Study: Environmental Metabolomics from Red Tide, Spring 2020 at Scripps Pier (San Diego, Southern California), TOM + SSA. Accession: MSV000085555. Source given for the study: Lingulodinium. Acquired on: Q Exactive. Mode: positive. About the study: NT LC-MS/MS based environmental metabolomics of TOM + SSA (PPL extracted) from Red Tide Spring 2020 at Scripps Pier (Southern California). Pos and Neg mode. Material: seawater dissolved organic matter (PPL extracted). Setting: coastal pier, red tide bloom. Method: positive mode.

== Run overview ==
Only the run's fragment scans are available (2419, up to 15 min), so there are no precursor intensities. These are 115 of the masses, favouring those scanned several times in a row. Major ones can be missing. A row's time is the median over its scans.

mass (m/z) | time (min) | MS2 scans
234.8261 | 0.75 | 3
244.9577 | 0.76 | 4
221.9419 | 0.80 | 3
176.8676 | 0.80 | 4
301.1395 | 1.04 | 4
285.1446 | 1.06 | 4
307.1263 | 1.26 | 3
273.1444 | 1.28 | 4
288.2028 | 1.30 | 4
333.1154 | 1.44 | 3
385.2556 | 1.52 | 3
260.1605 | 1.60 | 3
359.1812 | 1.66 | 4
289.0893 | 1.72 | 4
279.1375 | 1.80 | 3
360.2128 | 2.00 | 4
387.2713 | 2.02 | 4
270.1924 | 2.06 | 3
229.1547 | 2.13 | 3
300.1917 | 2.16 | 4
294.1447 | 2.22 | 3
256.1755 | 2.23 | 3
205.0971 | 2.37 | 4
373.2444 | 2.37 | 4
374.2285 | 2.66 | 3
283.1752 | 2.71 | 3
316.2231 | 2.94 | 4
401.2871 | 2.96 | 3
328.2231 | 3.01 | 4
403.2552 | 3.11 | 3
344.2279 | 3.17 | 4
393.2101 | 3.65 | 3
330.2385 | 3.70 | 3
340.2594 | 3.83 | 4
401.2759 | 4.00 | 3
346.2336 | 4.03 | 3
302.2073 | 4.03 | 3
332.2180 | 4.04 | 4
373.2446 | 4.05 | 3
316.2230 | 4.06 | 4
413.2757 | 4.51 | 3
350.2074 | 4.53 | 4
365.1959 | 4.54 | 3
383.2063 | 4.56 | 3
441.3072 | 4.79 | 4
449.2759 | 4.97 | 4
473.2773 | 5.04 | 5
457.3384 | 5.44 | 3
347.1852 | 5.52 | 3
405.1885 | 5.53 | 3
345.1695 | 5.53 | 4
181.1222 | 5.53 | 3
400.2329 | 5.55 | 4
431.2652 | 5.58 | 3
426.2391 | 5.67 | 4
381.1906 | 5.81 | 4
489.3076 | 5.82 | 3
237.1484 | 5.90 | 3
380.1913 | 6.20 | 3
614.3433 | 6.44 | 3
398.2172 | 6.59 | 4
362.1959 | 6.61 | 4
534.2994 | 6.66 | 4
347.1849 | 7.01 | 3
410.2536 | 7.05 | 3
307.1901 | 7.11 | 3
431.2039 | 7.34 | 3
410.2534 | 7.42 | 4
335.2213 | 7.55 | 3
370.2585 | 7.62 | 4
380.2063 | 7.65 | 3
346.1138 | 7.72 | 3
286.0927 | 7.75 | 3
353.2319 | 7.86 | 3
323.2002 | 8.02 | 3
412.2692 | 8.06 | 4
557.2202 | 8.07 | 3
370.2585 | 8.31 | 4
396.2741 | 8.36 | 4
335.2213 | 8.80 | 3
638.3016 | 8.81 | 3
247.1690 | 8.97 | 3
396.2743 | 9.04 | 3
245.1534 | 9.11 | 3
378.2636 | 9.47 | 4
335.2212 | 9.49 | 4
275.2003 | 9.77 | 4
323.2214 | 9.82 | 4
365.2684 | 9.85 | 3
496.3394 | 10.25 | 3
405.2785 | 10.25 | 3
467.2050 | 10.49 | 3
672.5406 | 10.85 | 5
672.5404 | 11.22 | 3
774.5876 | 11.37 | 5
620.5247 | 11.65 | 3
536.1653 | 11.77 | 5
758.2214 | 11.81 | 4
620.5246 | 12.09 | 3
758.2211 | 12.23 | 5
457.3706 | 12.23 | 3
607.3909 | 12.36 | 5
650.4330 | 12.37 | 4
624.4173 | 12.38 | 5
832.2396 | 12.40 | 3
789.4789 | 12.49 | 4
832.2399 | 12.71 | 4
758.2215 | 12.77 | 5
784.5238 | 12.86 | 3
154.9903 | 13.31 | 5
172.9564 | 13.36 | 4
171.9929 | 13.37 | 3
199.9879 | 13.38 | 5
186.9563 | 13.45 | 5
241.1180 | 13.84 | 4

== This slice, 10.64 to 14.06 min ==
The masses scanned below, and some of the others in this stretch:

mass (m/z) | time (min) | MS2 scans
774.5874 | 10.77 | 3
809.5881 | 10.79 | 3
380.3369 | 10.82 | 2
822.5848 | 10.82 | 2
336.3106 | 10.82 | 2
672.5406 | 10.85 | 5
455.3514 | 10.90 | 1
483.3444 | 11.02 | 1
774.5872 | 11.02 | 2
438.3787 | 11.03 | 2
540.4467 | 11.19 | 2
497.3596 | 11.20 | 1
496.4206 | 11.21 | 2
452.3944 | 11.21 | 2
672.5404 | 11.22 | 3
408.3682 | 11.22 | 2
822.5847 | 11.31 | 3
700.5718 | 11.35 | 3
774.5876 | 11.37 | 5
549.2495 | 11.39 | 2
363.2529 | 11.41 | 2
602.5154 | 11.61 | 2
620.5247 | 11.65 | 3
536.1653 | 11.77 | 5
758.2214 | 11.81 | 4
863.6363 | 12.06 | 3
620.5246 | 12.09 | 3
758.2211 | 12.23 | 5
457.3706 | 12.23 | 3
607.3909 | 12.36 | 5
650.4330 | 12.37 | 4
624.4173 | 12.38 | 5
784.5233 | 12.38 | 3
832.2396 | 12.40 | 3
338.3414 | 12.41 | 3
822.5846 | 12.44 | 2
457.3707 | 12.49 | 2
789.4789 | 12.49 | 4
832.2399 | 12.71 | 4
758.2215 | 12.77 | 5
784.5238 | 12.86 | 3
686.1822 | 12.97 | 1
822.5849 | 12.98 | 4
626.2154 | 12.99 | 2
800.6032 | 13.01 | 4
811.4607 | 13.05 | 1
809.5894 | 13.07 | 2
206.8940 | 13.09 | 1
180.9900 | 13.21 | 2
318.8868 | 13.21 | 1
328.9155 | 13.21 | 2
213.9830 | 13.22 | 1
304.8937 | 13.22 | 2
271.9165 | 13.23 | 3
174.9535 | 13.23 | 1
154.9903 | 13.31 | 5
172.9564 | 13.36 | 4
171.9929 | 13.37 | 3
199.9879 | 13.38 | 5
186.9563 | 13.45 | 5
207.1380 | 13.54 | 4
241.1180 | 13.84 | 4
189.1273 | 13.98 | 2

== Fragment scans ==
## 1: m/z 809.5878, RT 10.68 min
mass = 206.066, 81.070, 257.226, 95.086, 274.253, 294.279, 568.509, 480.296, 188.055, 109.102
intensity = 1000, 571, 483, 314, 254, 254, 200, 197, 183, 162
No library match. No formula scored well. By mass alone: 109.102 C8H13+, 95.086 C7H11+, 81.070 C6H9+.

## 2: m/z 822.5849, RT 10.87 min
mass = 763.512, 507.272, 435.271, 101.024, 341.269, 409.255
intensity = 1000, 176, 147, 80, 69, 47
Best ion formula, uncertain: C48H81NNaO8+.
Peak formulas, by exact mass: 101.024 C4H5O3+ | 341.269 C20H37O4+ | 435.271 C23H40NaO6+ | 507.272 C29H40NaO6+ | 763.512 C45H72NaO8+ (C3H9N lost)

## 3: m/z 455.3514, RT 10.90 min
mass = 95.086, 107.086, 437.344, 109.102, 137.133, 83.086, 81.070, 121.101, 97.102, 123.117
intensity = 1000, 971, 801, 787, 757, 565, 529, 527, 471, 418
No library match. No formula scored well. By mass alone: 137.133 C10H17+, 123.117 C9H15+, 121.101 C9H13+, 109.102 C8H13+, 107.086 C8H11+, 97.102 C7H13+, 95.086 C7H11+, 83.086 C6H11+, 81.070 C6H9+.

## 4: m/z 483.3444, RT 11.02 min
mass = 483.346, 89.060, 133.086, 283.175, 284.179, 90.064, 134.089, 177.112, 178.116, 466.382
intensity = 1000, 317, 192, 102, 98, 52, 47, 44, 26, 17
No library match. Ranked ion formulas (unconfirmed): C24H52O7P+ 0.86. If right, neutral C24H51O7P, [M+H]+. By mass alone: 133.086 C6H13O3+, 89.060 C4H9O2+. Commonly read as 133.086 (polyethylene glycol unit), 89.060 (polyethylene glycol unit), though other structures fit.

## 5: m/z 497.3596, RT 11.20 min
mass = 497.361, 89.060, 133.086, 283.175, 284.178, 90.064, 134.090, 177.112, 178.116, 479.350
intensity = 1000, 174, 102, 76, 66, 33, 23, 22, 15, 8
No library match. Ranked ion formulas (unconfirmed): C25H54O7P+ 0.89. If right, neutral C25H53O7P, [M+H]+. By mass alone: 133.086 C6H13O3+, 89.060 C4H9O2+. Commonly read as 133.086 (polyethylene glycol unit), 89.060 (polyethylene glycol unit), though other structures fit.

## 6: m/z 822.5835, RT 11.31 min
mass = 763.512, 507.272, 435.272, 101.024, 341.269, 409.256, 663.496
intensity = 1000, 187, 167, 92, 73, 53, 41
Best ion formula, uncertain: C48H81NNaO8+.
Peak formulas, by exact mass: 101.024 C4H5O3+ | 341.269 C20H37O4+ | 409.256 C21H38NaO6+ | 435.272 C23H40NaO6+ | 507.272 C29H40NaO6+ | 663.496 C41H68NaO5+ | 763.512 C45H72NaO8+ (C3H9N lost)

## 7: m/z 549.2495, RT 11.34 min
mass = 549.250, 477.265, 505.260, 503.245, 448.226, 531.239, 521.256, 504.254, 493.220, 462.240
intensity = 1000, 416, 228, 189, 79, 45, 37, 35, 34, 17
[M+H]+ of C33H32N4O4; a weak lead is C=Cc1c(C)c2cc3nc4c5c6nc(cc7[nH]c(cc1[nH]2)c(C)c7CC)C(C)=C6C(=O)OC5(O)C(=O)CCC4C3C or something close to it. Likely class: Tetrapyrroles and derivatives.
Peak formulas, by exact mass: 477.265 C31H33N4O+ (C2O3 lost) | 503.245 C32H31N4O2+ (CH2O2 lost) | 505.260 C32H33N4O2+ (CO2 lost) | 521.256 C32H33N4O3+ (CO lost) | 531.239 C33H31N4O3+ (H2O lost) | 549.250 C33H33N4O4+ (precursor)
Candidates for C33H32N4O4 [M+H]+, with the chance of each: C=Cc1c(C)c2cc3nc4c5c6nc(cc7[nH]c(cc1[nH]2)c(C)c7CC)C(C)=C6C(=O)OC5(O)C(=O)CCC4C3C: 0.35 | C=CC1=C(C)c2cc3[nH]c(c4c5[nH]c(cc6nc(cc1n2)C(C)=C6CC)c(C)c5C(=O)OC4=O)C(CCC=O)C3C (in silico): 0.04 | none of these: 0.61

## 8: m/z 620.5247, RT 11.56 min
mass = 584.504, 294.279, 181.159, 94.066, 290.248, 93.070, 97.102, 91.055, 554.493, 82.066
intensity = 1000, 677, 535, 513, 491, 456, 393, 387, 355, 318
A weak lead: Cer 38:4;O4, C38H69NO5, [M+H]+.
Peak formulas, by exact mass: 82.066 C5H8N+ | 91.055 C7H7+ | 93.070 C7H9+ | 94.066 C6H8N+ | 97.102 C7H13+ | 181.159 C12H21O+ | 290.248 C19H32NO+ | 294.279 C19H36NO+ | 554.493 C37H64NO2+ | 584.504 C38H66NO3+ (2 H2O lost)

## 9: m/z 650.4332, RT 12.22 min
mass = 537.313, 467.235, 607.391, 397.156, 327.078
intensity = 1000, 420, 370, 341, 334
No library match. Ranked ion formulas (unconfirmed): C40H61NO4P+ 0.27.

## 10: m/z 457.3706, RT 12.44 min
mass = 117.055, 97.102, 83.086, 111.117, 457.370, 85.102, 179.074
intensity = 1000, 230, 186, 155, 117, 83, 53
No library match. Ranked ion formulas (unconfirmed): C27H53O3S+ 0.87. If right, neutral C27H52O3S, [M+H]+. Assuming C27H53O3S+: fragment formulas: 179.074 C7H15O3S+, 117.055 C5H9O3+, 111.117 C8H15+, 97.102 C7H13+, 85.102 C6H13+, 83.086 C6H11+.

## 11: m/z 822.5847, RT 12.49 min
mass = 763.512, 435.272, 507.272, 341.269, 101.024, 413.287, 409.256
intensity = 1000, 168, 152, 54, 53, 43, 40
Best ion formula, uncertain: C48H81NNaO8+.
Peak formulas, by exact mass: 101.024 C4H5O3+ | 341.269 C20H37O4+ | 409.256 C21H38NaO6+ | 413.287 C21H42NaO6+ | 435.272 C23H40NaO6+ | 507.272 C29H40NaO6+ | 763.512 C45H72NaO8+ (C3H9N lost)

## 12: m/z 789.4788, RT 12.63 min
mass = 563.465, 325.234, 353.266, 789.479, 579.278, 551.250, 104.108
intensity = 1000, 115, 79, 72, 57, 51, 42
A weak lead: SQDG 30:0, C39H74O12S, [M+Na]+.
Peak formulas, by exact mass: 325.234 C17H34NaO4+ | 353.266 C19H38NaO4+ | 551.250 C23H44NaO11S+ | 563.465 C33H64NaO5+ | 789.479 C39H74NaO12S+ (precursor)

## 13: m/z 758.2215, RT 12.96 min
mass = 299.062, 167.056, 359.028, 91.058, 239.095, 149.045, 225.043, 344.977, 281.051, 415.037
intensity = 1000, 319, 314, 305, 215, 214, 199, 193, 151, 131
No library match. No formula scored well. By mass alone: 149.045 C5H9O5+.

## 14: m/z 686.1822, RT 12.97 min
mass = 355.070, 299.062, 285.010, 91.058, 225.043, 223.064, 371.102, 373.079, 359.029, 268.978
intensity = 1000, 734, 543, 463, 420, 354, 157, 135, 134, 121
Likely siloxane background ion.

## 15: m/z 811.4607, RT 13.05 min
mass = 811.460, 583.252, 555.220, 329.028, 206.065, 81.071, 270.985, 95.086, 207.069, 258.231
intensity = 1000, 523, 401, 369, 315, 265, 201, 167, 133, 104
Best ion formula, uncertain: C44H68NaO12+.
Peak formulas, by exact mass: 81.071 C6H9+ | 95.086 C7H11+ | 329.028 C14H10NaO8+ | 555.220 C28H36NaO10+ | 583.252 C30H40NaO10+ | 811.460 C44H68NaO12+ (precursor)

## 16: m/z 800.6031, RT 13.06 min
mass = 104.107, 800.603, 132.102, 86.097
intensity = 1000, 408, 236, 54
Best ion formula, uncertain: C48H82NO8+.
Peak formulas, by exact mass: 86.097 C5H12N+ | 104.107 C5H14NO+ | 132.102 C6H14NO2+ | 800.603 C48H82NO8+ (precursor)

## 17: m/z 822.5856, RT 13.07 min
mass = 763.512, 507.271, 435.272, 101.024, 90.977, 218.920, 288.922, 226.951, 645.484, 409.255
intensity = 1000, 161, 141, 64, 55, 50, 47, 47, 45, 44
Best ion formula, uncertain: C48H81NNaO8+.
Peak formulas, by exact mass: 101.024 C4H5O3+ | 435.272 C23H40NaO6+ | 507.271 C29H40NaO6+ | 645.484 C41H66NaO4+ | 763.512 C45H72NaO8+ (C3H9N lost)

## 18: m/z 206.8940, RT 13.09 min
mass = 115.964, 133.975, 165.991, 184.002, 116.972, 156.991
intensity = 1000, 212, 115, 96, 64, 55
Likely inorganic or metal-containing ion.

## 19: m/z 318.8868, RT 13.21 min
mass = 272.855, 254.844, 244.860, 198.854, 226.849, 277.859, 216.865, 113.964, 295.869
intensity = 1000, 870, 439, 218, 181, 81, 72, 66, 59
Likely inorganic or metal-containing ion.

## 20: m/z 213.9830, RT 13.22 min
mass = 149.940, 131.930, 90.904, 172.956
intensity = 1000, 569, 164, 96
Likely inorganic or metal-containing ion.

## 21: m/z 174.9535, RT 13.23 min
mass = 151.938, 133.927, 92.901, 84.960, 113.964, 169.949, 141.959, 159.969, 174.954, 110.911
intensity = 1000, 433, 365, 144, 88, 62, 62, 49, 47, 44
Likely inorganic or metal-containing ion.

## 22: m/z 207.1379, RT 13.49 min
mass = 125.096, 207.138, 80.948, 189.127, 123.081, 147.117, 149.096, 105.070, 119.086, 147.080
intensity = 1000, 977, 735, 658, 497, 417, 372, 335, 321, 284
Ion C13H19O2+, likely [M+H]+ of C13H18O2; structure open.
Peak formulas, by exact mass: 105.070 C8H9+ | 119.086 C9H11+ (C4H8O2 lost) | 123.081 C8H11O+ (C5H8O lost) | 125.096 C8H13O+ (C5H6O lost) | 147.080 C10H11O+ (C3H8O lost) | 147.117 C11H15+ (C2H4O2 lost) | 149.096 C10H13O+ (C3H6O lost) | 189.127 C13H17O+ (H2O lost) | 207.138 C13H19O2+ (precursor)

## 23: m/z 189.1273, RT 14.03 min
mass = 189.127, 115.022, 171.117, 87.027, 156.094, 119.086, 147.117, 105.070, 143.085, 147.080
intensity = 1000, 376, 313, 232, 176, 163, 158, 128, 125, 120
The ion is C13H17O+.
Peak formulas, by exact mass: 105.070 C8H9+ (C5H8O lost) | 119.086 C9H11+ (C4H6O lost) | 143.085 C11H11+ (C2H6O lost) | 147.080 C10H11O+ (C3H6 lost) | 147.117 C11H15+ (C2H2O lost) | 156.094 C12H12+• | 171.117 C13H15+ (H2O lost) | 189.127 C13H17O+ (precursor)

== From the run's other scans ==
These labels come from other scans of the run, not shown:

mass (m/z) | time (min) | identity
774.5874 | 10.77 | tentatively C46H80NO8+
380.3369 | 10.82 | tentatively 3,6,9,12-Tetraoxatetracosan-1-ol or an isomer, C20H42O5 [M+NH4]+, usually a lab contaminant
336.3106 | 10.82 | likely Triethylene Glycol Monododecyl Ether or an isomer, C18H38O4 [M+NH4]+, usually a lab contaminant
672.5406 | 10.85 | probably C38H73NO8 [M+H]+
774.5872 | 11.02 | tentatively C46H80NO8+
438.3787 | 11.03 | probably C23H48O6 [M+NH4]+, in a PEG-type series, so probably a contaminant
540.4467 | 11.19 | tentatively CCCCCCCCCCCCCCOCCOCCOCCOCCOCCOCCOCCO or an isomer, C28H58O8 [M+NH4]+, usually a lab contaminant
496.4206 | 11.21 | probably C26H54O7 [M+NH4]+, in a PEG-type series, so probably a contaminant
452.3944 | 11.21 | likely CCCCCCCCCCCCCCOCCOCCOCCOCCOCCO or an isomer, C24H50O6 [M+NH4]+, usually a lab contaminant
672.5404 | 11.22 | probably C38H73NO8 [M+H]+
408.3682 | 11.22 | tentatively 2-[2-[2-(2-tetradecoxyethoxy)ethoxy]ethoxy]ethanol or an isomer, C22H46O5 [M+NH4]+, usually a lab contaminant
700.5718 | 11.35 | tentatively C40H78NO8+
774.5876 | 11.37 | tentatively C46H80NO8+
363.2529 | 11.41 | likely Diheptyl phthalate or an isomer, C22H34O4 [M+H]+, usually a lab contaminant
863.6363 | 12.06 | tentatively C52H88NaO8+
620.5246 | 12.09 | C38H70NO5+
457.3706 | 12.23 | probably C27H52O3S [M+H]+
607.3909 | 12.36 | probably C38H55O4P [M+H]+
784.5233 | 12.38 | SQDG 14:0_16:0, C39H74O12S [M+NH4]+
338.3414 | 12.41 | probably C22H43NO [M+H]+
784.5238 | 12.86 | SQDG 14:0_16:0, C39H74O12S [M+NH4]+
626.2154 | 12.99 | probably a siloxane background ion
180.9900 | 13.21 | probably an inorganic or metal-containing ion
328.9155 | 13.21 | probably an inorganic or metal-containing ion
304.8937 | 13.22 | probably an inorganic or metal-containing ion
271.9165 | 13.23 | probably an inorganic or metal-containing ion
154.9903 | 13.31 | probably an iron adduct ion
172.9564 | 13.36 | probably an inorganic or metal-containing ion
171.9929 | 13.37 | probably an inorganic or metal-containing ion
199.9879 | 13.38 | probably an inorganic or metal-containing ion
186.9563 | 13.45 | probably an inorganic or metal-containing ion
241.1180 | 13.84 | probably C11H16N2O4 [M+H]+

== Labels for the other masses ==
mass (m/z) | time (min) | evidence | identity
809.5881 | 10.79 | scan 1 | not assigned
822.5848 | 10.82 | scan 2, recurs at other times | tentatively C48H81NNaO8+ (perhaps background, or a peak's tail)
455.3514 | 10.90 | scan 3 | not assigned
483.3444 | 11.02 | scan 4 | not assigned
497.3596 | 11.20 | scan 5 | not assigned
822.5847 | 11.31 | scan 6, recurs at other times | tentatively C48H81NNaO8+ (perhaps background, or a peak's tail)
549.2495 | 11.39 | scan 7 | tentatively C=Cc1c(C)c2cc3nc4c5c6nc(cc7[nH]c(cc1[nH]2)c(C)c7CC)C(C)=C6C(=O)OC5(O)C(=O)CCC4C3C or an isomer, C33H32N4O4 [M+H]+
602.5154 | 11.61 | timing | probably [M+H-H2O]+ of the molecule that gives 620.5247 (tentatively Cer 38:4;O4)
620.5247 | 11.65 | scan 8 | tentatively Cer 38:4;O4, C38H69NO5 [M+H]+
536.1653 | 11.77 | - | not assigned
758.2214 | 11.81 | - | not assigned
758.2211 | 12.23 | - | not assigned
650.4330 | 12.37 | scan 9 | not assigned
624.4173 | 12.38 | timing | probably [M+NH4]+ of the molecule that gives 607.3909 (C38H55O4P)
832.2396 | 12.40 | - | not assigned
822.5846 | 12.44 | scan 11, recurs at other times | tentatively C48H81NNaO8+ (perhaps background, or a peak's tail)
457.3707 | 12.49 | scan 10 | not assigned
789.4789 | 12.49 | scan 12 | tentatively SQDG 30:0, C39H74O12S [M+Na]+
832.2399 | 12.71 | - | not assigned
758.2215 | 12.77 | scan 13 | not assigned
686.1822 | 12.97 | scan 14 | probably a siloxane background ion
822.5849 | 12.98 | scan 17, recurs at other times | tentatively C48H81NNaO8+ (perhaps background, or a peak's tail)
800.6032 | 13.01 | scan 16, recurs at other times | tentatively C48H82NO8+ (perhaps background, or a peak's tail)
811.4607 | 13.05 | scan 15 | tentatively C44H68NaO12+
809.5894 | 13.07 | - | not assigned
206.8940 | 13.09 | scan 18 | probably an inorganic or metal-containing ion
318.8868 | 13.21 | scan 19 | probably an inorganic or metal-containing ion
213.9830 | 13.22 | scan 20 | probably an inorganic or metal-containing ion
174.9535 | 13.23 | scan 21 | probably an inorganic or metal-containing ion
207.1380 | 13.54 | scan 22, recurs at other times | probably C13H18O2 [M+H]+ (perhaps background, or a peak's tail)
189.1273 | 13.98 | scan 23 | C13H17O+

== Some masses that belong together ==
- At 11.65 min, 2 masses probably come from one molecule, tentatively Cer 38:4;O4 (C38H69NO5): 620.5247 [M+H]+ and 602.5154 [M+H-H2O]+.
- At 12.36 min, 2 masses probably come from one molecule, C38H55O4P: 607.3909 [M+H]+ and 624.4173 [M+NH4]+.